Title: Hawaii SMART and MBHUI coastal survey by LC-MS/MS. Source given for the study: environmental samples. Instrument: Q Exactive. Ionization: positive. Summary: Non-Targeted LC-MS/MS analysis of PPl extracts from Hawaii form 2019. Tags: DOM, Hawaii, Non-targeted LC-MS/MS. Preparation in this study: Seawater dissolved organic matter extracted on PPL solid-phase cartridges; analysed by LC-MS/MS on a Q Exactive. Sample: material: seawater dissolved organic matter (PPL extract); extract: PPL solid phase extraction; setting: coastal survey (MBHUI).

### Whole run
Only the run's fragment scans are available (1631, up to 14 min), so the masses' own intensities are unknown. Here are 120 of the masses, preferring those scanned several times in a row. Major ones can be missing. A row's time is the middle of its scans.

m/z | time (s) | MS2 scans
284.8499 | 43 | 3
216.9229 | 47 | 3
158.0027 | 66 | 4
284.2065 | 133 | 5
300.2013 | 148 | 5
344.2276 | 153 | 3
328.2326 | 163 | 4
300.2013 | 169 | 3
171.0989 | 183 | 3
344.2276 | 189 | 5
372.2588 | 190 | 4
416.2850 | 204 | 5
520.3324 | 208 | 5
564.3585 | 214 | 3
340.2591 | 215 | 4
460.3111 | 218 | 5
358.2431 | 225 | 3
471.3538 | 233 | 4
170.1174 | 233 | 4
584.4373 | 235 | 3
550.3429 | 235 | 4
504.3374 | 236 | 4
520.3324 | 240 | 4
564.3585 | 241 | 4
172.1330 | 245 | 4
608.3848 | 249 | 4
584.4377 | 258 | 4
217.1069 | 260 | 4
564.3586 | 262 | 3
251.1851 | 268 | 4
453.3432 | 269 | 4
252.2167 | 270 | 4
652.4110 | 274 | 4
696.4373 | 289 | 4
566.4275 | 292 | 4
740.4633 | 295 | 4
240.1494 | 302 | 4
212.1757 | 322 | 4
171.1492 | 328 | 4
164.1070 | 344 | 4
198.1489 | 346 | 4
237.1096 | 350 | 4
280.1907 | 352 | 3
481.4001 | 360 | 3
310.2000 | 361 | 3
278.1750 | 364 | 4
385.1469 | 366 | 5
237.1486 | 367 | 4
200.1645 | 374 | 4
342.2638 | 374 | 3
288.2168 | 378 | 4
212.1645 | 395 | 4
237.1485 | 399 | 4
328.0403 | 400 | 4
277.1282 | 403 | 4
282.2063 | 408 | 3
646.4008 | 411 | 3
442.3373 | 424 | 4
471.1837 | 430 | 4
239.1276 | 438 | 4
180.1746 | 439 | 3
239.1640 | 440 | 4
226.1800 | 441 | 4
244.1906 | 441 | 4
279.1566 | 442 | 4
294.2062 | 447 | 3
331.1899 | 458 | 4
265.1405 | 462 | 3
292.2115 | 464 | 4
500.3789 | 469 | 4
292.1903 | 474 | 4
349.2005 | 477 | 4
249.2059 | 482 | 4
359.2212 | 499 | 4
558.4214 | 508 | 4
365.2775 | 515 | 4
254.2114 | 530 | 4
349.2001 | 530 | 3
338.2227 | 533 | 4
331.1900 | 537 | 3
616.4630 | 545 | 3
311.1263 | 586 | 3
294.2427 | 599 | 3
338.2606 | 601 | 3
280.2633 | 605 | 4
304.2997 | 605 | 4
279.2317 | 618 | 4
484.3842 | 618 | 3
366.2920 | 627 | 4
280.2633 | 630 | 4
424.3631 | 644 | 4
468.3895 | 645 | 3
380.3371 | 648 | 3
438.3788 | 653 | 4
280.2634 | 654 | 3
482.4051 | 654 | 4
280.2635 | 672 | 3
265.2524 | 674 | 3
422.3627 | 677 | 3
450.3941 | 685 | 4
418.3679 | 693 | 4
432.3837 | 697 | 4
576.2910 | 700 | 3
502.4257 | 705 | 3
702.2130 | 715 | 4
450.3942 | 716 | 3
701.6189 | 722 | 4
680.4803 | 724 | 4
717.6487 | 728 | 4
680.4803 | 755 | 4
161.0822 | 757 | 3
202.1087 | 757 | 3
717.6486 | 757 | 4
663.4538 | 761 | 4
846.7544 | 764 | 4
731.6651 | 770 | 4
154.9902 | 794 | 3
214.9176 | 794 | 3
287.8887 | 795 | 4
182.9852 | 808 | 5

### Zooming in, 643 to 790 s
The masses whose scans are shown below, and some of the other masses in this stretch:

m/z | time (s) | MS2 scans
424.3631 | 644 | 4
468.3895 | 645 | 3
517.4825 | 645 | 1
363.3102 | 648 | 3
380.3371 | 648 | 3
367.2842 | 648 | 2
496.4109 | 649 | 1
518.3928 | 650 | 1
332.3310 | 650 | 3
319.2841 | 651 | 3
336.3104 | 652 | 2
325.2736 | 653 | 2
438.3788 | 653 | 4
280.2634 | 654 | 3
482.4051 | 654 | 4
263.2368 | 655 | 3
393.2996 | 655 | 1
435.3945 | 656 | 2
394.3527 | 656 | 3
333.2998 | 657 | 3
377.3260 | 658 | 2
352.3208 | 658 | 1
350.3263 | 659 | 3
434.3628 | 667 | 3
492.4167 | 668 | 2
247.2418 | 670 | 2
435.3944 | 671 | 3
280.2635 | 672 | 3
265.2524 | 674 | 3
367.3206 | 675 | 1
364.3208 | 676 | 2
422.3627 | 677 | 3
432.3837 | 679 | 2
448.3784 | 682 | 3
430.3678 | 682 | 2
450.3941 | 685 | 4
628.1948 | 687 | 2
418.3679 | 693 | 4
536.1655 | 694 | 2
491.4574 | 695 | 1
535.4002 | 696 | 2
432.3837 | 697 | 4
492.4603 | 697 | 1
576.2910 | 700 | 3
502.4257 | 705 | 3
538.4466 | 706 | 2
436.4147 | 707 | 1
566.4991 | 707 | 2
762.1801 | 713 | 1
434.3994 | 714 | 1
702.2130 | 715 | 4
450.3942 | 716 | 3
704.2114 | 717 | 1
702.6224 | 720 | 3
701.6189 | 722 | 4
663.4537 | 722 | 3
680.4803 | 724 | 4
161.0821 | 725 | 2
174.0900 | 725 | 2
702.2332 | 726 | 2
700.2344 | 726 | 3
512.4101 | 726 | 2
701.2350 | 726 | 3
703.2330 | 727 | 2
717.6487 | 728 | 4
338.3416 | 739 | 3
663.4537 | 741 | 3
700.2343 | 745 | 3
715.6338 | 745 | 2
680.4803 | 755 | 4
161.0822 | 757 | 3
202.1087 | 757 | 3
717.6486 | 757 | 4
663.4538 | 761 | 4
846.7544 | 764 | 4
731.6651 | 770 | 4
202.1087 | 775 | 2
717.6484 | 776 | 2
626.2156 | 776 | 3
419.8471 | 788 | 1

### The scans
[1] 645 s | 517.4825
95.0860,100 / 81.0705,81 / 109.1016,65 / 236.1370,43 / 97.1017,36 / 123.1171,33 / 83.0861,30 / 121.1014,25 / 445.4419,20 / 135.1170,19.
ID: Ion C31H65O5+, likely [M+H]+ of C31H64O5; structure open.
Peaks:
- m/z 445.4419 C31H57O+
- m/z 135.1170 C10H15+
- m/z 123.1171 C9H15+
- m/z 109.1016 C8H13+
- m/z 97.1017 C7H13+
- m/z 95.0860 C7H11+
- m/z 83.0861 C6H11+
- m/z 81.0705 C6H9+

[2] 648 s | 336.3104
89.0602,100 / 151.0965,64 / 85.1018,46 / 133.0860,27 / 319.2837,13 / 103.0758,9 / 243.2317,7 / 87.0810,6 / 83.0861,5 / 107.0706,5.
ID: Likely Triethylene Glycol Monododecyl Ether, CCCCCCCCCCCCOCCOCCOCCO or a close isomer (C18H38O4, [M+NH4]+).
Peaks:
- m/z 243.2317 C15H31O2+
- m/z 151.0965 C6H15O4+ loss of C12H27N
- m/z 107.0706 C4H11O3+
- m/z 103.0758 C5H11O2+
- m/z 87.0810 C5H11O+
- m/z 85.1018 C6H13+
- m/z 83.0861 C6H11+

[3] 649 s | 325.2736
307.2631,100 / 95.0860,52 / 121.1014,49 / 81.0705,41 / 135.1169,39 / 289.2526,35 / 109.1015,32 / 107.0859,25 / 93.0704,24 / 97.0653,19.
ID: The ion is C20H37O3+.
Peaks:
- m/z 289.2526 C20H33O+ loss of 2 H2O
- m/z 135.1169 C10H15+ loss of C10H22O3
- m/z 109.1015 C8H13+
- m/z 107.0859 C8H11+
- m/z 97.0653 C6H9O+
- m/z 95.0860 C7H11+
- m/z 93.0704 C7H9+
- m/z 81.0705 C6H9+

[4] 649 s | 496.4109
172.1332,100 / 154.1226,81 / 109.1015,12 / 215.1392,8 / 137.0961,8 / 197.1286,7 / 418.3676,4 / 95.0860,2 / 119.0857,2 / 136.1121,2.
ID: Ion formula probably C28H54N3O4+.
Peaks:
- m/z 215.1392 C10H19N2O3+
- m/z 197.1286 C10H17N2O2+
- m/z 172.1332 C9H18NO2+
- m/z 154.1226 C9H16NO+
- m/z 137.0961 C9H13O+
- m/z 109.1015 C8H13+

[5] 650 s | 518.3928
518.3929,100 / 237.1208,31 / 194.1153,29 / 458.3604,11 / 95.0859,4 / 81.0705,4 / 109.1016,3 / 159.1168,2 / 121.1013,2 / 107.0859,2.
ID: Ion formula probably C28H53N3NaO4+.
Peaks:
- m/z 518.3929 precursor
- m/z 237.1208 C10H18N2NaO3+
- m/z 194.1153 C9H17NNaO2+
- m/z 159.1168 C12H15+
- m/z 109.1016 C8H13+
- m/z 107.0859 C8H11+
- m/z 95.0859 C7H11+
- m/z 81.0705 C6H9+

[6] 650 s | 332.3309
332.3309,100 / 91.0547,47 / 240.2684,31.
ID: Benzyl-dimethyl-tetradecylammonium, CCCCCCCCCCCCCC[N+](C)(C)Cc1ccccc1 or a close isomer (C23H42N, [M]+). Class: Benzene and substituted derivatives.
Peaks:
- m/z 332.3309 precursor
- m/z 240.2684 C16H34N+ loss of C7H8
- m/z 91.0547 C7H7+

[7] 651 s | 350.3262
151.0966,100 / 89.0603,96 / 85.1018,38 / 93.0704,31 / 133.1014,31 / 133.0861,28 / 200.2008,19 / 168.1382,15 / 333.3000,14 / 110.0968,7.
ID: Tentatively 2-[2-(2-tridecoxyethoxy)ethoxy]ethanol, CCCCCCCCCCCCCOCCOCCOCCO or a related isomer (C19H40O4, [M+NH4]+). Class: Organooxygen compounds.
Peaks:
- m/z 168.1382 C10H18NO+
- m/z 151.0966 C6H15O4+ loss of C13H29N
- m/z 133.1014 C10H13+
- m/z 93.0704 C7H9+
- m/z 85.1018 C6H13+

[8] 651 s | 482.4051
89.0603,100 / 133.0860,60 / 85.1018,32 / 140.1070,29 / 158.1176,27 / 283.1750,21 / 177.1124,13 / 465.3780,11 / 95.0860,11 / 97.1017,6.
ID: The ion is C25H56NO7+. A better scan would help confirm this.
Peaks:
- m/z 283.1750 C12H27O7+ loss of C13H29N
- m/z 158.1176 C8H16NO2+
- m/z 97.1017 C7H13+
- m/z 95.0860 C7H11+
- m/z 85.1018 C6H13+

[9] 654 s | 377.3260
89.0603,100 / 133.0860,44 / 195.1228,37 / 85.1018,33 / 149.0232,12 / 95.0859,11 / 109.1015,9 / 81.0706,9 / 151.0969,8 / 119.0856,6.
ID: Tentatively 2-[2-[2-(2-tridecoxyethoxy)ethoxy]ethoxy]ethanol, CCCCCCCCCCCCCOCCOCCOCCOCCO or a related isomer (C21H44O5, [M+H]+).
Peaks:
- m/z 195.1228 C8H19O5+ loss of C13H26
- m/z 151.0969 C6H15O4+
- m/z 119.0856 C9H11+
- m/z 109.1015 C8H13+
- m/z 95.0859 C7H11+
- m/z 85.1018 C6H13+
- m/z 81.0706 C6H9+

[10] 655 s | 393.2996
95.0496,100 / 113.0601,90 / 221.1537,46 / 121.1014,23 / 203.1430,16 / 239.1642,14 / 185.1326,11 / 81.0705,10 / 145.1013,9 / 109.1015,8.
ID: The ion is C24H41O4+.
Peaks:
- m/z 239.1642 C14H23O3+ loss of C10H18O
- m/z 221.1537 C14H21O2+ loss of C10H20O2
- m/z 203.1430 C14H19O+ loss of C10H22O3
- m/z 185.1326 C14H17+
- m/z 145.1013 C11H13+
- m/z 113.0601 C6H9O2+
- m/z 109.1015 C8H13+
- m/z 95.0496 C6H7O+
- m/z 81.0705 C6H9+

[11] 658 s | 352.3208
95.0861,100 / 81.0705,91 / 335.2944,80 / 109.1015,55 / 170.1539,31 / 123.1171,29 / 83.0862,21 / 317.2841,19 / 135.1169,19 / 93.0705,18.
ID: The ion is C22H42NO2+.
Peaks:
- m/z 317.2841 C22H37O+ loss of H2O + NH3
- m/z 170.1539 C10H20NO+ loss of C12H22O
- m/z 135.1169 C10H15+
- m/z 123.1171 C9H15+
- m/z 109.1015 C8H13+
- m/z 95.0861 C7H11+
- m/z 93.0705 C7H9+
- m/z 83.0862 C6H11+
- m/z 81.0705 C6H9+

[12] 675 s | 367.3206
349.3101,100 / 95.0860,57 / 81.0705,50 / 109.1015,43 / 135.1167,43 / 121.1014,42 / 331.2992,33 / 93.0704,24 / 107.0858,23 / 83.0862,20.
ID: The ion is C23H43O3+.
Peaks:
- m/z 135.1167 C10H15+
- m/z 109.1015 C8H13+
- m/z 107.0858 C8H11+
- m/z 95.0860 C7H11+
- m/z 93.0704 C7H9+
- m/z 83.0862 C6H11+
- m/z 81.0705 C6H9+

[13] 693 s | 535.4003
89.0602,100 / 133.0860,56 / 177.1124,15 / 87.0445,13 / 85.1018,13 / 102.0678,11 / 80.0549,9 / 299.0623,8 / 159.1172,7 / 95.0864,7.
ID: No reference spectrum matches. No formula scored well. Small ions: 159.1172 C12H15+, 133.0860 C6H13O3+, 89.0602 C4H9O2+, 87.0445 C4H7O2+, 85.1018 C6H13+.

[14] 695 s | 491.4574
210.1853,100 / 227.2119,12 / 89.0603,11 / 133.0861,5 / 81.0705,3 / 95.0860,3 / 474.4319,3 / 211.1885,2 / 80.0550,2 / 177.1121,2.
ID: The ion is C31H59N2O2+.
Peaks:
- m/z 227.2119 C13H27N2O+
- m/z 210.1853 C13H24NO+

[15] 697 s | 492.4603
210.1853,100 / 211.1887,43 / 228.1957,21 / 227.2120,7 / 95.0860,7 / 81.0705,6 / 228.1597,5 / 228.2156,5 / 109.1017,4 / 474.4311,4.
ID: The ion is C31H59N2O2+. What was isolated is the M+1 isotope of that ion.

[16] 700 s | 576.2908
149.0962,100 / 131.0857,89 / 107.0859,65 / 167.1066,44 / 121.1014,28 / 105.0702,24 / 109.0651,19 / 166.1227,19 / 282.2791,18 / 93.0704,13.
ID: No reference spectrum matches. No formula scored well. Small ions: 166.1227 C10H16NO+, 149.0962 C10H13O+, 131.0857 C10H11+, 109.0651 C7H9O+, 107.0859 C8H11+, 105.0702 C8H9+, 93.0704 C7H9+.

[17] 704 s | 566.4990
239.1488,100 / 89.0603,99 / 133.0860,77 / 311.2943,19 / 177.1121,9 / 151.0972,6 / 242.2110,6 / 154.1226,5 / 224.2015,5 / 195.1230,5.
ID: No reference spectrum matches. No formula scored well. Small ions: 151.0972 C6H15O4+, 133.0860 C6H13O3+, 89.0603 C4H9O2+.

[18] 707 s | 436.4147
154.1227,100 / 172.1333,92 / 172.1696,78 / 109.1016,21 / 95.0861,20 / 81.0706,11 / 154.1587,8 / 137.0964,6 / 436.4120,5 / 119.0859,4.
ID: Ion formula probably C28H54NO2+.
Peaks:
- m/z 436.4120 precursor
- m/z 172.1696 C10H22NO+
- m/z 172.1333 C9H18NO2+
- m/z 154.1587 C10H20N+
- m/z 154.1227 C9H16NO+
- m/z 137.0964 C9H13O+
- m/z 119.0859 C9H11+
- m/z 109.1016 C8H13+
- m/z 95.0861 C7H11+
- m/z 81.0706 C6H9+

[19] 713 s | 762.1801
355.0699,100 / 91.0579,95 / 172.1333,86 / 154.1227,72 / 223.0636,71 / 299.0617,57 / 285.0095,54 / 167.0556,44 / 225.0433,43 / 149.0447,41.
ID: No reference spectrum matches. No formula scored well. Small ions: 172.1333 C9H18NO2+, 154.1227 C9H16NO+, 149.0447 C5H9O5+.

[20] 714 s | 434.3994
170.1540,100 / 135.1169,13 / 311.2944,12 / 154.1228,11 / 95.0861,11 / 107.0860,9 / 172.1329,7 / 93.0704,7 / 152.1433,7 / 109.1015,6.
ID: Ion C28H52NO2+, likely [M+H]+ of C28H51NO2; structure open.
Peaks:
- m/z 172.1329 C9H18NO2+
- m/z 170.1540 C10H20NO+
- m/z 154.1228 C9H16NO+
- m/z 152.1433 C10H18N+
- m/z 135.1169 C10H15+
- m/z 109.1015 C8H13+
- m/z 107.0860 C8H11+
- m/z 95.0861 C7H11+
- m/z 93.0704 C7H9+

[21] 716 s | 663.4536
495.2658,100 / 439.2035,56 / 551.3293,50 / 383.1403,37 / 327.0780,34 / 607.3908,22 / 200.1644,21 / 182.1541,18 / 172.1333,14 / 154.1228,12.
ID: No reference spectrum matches. No formula scored well. Small ions: 172.1333 C9H18NO2+, 154.1228 C9H16NO+.

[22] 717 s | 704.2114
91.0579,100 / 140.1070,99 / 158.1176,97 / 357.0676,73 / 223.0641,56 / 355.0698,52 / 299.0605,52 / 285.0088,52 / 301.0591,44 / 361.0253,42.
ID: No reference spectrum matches. No formula scored well. Small ions: 158.1176 C8H16NO2+, 140.1070 C8H14NO+.

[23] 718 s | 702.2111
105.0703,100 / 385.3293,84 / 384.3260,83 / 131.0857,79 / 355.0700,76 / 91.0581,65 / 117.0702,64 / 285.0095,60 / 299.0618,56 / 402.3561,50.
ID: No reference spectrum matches. No formula scored well. Small ions: 131.0857 C10H11+, 117.0702 C9H9+, 105.0703 C8H9+.

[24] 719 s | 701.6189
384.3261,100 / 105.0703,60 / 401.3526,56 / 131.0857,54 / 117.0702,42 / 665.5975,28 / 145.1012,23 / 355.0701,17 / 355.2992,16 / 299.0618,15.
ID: Ion formula probably C44H81N2O4+.

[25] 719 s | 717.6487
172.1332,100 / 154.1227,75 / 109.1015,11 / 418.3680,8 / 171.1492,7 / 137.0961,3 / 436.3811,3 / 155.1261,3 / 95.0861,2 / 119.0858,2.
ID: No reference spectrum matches. Ranked ion formulas (unconfirmed): C45H85N2O4+, score 0.17. Small ions: 172.1332 C9H18NO2+, 171.1492 C9H19N2O+, 154.1227 C9H16NO+, 109.1015 C8H13+.

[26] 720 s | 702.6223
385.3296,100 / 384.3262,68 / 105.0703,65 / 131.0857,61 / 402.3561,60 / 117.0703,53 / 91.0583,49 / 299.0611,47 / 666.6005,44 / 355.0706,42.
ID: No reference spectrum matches. No formula scored well. Small ions: 131.0857 C10H11+, 117.0703 C9H9+, 105.0703 C8H9+.

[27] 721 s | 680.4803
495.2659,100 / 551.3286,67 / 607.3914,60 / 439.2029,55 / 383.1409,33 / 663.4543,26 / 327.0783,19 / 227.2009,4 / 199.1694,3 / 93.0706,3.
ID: The ion is C42H67NO4P+. Class: Organic phosphoric acids and derivatives.
Peaks:
- m/z 663.4543 C42H64O4P+ loss of NH3
- m/z 607.3914 C38H56O4P+ loss of C4H11N
- m/z 551.3286 C34H48O4P+ loss of C8H19N
- m/z 383.1409 C22H24O4P+
- m/z 327.0783 C18H16O4P+

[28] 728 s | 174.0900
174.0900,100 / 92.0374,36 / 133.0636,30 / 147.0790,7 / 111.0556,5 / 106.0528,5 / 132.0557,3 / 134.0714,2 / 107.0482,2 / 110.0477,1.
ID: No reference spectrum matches. No formula scored well. Precursor loses HCN to 147.0790. Small ions: 134.0714 C7H8N3+, 132.0557 C7H6N3+.

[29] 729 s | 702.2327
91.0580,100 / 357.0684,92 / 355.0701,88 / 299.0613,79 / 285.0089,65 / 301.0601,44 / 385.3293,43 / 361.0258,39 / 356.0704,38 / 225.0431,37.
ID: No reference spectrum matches. No formula scored well.

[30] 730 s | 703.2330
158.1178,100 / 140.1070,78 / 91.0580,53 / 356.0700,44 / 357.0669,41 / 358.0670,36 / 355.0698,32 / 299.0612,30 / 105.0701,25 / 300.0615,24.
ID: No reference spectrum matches. No formula scored well. Small ions: 158.1178 C8H16NO2+, 140.1070 C8H14NO+, 105.0701 C8H9+.

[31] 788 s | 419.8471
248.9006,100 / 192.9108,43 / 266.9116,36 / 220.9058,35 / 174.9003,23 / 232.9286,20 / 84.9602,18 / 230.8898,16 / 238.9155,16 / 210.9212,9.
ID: Reads as inorganic or metal-containing ion.

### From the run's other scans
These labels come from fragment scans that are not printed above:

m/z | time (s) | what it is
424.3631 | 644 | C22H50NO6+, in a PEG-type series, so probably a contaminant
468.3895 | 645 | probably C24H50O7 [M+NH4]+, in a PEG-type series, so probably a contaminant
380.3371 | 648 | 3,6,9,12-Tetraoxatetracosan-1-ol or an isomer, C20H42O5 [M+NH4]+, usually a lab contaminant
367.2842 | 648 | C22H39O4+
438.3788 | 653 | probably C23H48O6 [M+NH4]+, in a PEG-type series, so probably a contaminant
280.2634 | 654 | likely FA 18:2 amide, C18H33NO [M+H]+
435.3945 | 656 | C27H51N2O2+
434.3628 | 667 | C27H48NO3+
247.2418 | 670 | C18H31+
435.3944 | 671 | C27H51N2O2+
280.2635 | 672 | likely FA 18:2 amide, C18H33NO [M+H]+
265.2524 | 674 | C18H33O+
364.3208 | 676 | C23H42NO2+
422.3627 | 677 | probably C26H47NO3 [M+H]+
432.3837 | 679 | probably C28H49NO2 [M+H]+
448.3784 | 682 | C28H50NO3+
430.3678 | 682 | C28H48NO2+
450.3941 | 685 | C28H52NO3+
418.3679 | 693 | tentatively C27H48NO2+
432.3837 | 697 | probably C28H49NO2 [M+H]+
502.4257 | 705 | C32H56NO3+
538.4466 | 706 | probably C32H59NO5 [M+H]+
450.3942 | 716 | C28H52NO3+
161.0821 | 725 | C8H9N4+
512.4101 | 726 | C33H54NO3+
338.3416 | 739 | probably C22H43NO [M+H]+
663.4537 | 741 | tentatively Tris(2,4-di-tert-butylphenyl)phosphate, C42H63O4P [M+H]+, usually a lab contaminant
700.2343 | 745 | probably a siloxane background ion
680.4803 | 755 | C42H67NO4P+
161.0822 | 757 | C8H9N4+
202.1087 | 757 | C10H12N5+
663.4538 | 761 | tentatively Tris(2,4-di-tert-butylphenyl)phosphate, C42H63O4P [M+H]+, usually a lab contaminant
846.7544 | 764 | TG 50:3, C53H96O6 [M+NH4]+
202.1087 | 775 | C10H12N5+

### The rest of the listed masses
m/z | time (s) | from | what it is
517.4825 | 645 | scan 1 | probably C31H64O5 [M+H]+
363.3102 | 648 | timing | probably [M+H]+ of the molecule that gives 380.3371 (3,6,9,12-Tetraoxatetracosan-1-ol or an isomer), usually a lab contaminant
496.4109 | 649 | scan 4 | tentatively C28H54N3O4+
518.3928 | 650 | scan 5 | tentatively C28H53N3NaO4+
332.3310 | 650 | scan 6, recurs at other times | Benzyl-dimethyl-tetradecylammonium or an isomer, C23H42N [M]+, usually a lab contaminant (perhaps background, or a peak's tail)
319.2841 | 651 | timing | probably [M+H]+ of the molecule that gives 336.3104 (likely Triethylene Glycol Monododecyl Ether or an isomer), usually a lab contaminant
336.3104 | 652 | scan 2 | likely Triethylene Glycol Monododecyl Ether or an isomer, C18H38O4 [M+NH4]+, usually a lab contaminant
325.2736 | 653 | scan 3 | C20H37O3+
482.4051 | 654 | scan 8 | probably C25H56NO7+, in a PEG-type series, so probably a contaminant
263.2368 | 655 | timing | probably [M+H-NH3]+ of the molecule that gives 280.2634 (likely FA 18:2 amide)
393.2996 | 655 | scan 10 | C24H41O4+
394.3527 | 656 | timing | probably [M+NH4]+ of the molecule that gives 377.3260 (C21H44O5), usually a lab contaminant
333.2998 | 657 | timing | probably [M+H]+ of the molecule that gives 350.3263 (tentatively 2-[2-(2-tridecoxyethoxy)ethoxy]ethanol or an isomer), usually a lab contaminant
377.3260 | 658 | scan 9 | tentatively 2-[2-[2-(2-tridecoxyethoxy)ethoxy]ethoxy]ethanol or an isomer, C21H44O5 [M+H]+, usually a lab contaminant
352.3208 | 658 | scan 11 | C22H42NO2+
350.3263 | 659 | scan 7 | tentatively 2-[2-(2-tridecoxyethoxy)ethoxy]ethanol or an isomer, C19H40O4 [M+NH4]+, usually a lab contaminant
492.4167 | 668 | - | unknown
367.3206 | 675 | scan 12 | C23H43O3+
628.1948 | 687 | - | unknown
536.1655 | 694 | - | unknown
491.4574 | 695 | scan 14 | C31H59N2O2+
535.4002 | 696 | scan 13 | unknown
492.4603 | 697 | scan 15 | perhaps an isotope peak of C31H59N2O2+
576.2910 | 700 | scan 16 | unknown
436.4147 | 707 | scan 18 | tentatively C28H54NO2+
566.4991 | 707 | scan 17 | unknown
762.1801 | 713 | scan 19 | unknown
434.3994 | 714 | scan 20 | probably C28H51NO2 [M+H]+
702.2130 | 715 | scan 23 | unknown
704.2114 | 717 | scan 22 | unknown
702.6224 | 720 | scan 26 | unknown
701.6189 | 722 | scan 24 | tentatively C44H81N2O4+
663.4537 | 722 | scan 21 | unknown
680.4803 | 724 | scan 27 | C42H67NO4P+
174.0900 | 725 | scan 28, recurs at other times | unknown (perhaps background, or a peak's tail)
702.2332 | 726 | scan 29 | unknown
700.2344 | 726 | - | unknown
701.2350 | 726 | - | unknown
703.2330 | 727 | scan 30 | unknown
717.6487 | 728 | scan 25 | unknown
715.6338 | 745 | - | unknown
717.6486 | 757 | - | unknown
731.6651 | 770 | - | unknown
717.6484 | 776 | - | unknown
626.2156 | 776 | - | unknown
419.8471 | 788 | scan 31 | probably an inorganic or metal-containing ion

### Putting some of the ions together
- At 648 s, 2 masses probably come from one molecule, 3,6,9,12-Tetraoxatetracosan-1-ol or an isomer (C20H42O5), usually a lab contaminant: 380.3371 [M+NH4]+ and 363.3102 [M+H]+.
- At 652 s, 2 masses probably come from one molecule, likely Triethylene Glycol Monododecyl Ether or an isomer (C18H38O4), usually a lab contaminant: 336.3104 [M+NH4]+ and 319.2841 [M+H]+.
- At 654 s, 2 masses probably come from one molecule, likely FA 18:2 amide (C18H33NO): 280.2634 [M+H]+ and 263.2368 [M+H-NH3]+.
- At 658 s, 2 masses probably come from one molecule, tentatively 2-[2-[2-(2-tridecoxyethoxy)ethoxy]ethoxy]ethanol or an isomer (C21H44O5), usually a lab contaminant: 377.3260 [M+H]+ and 394.3527 [M+NH4]+.
- At 659 s, 2 masses probably come from one molecule, tentatively 2-[2-(2-tridecoxyethoxy)ethoxy]ethanol or an isomer (C19H40O4), usually a lab contaminant: 350.3263 [M+NH4]+ and 333.2998 [M+H]+.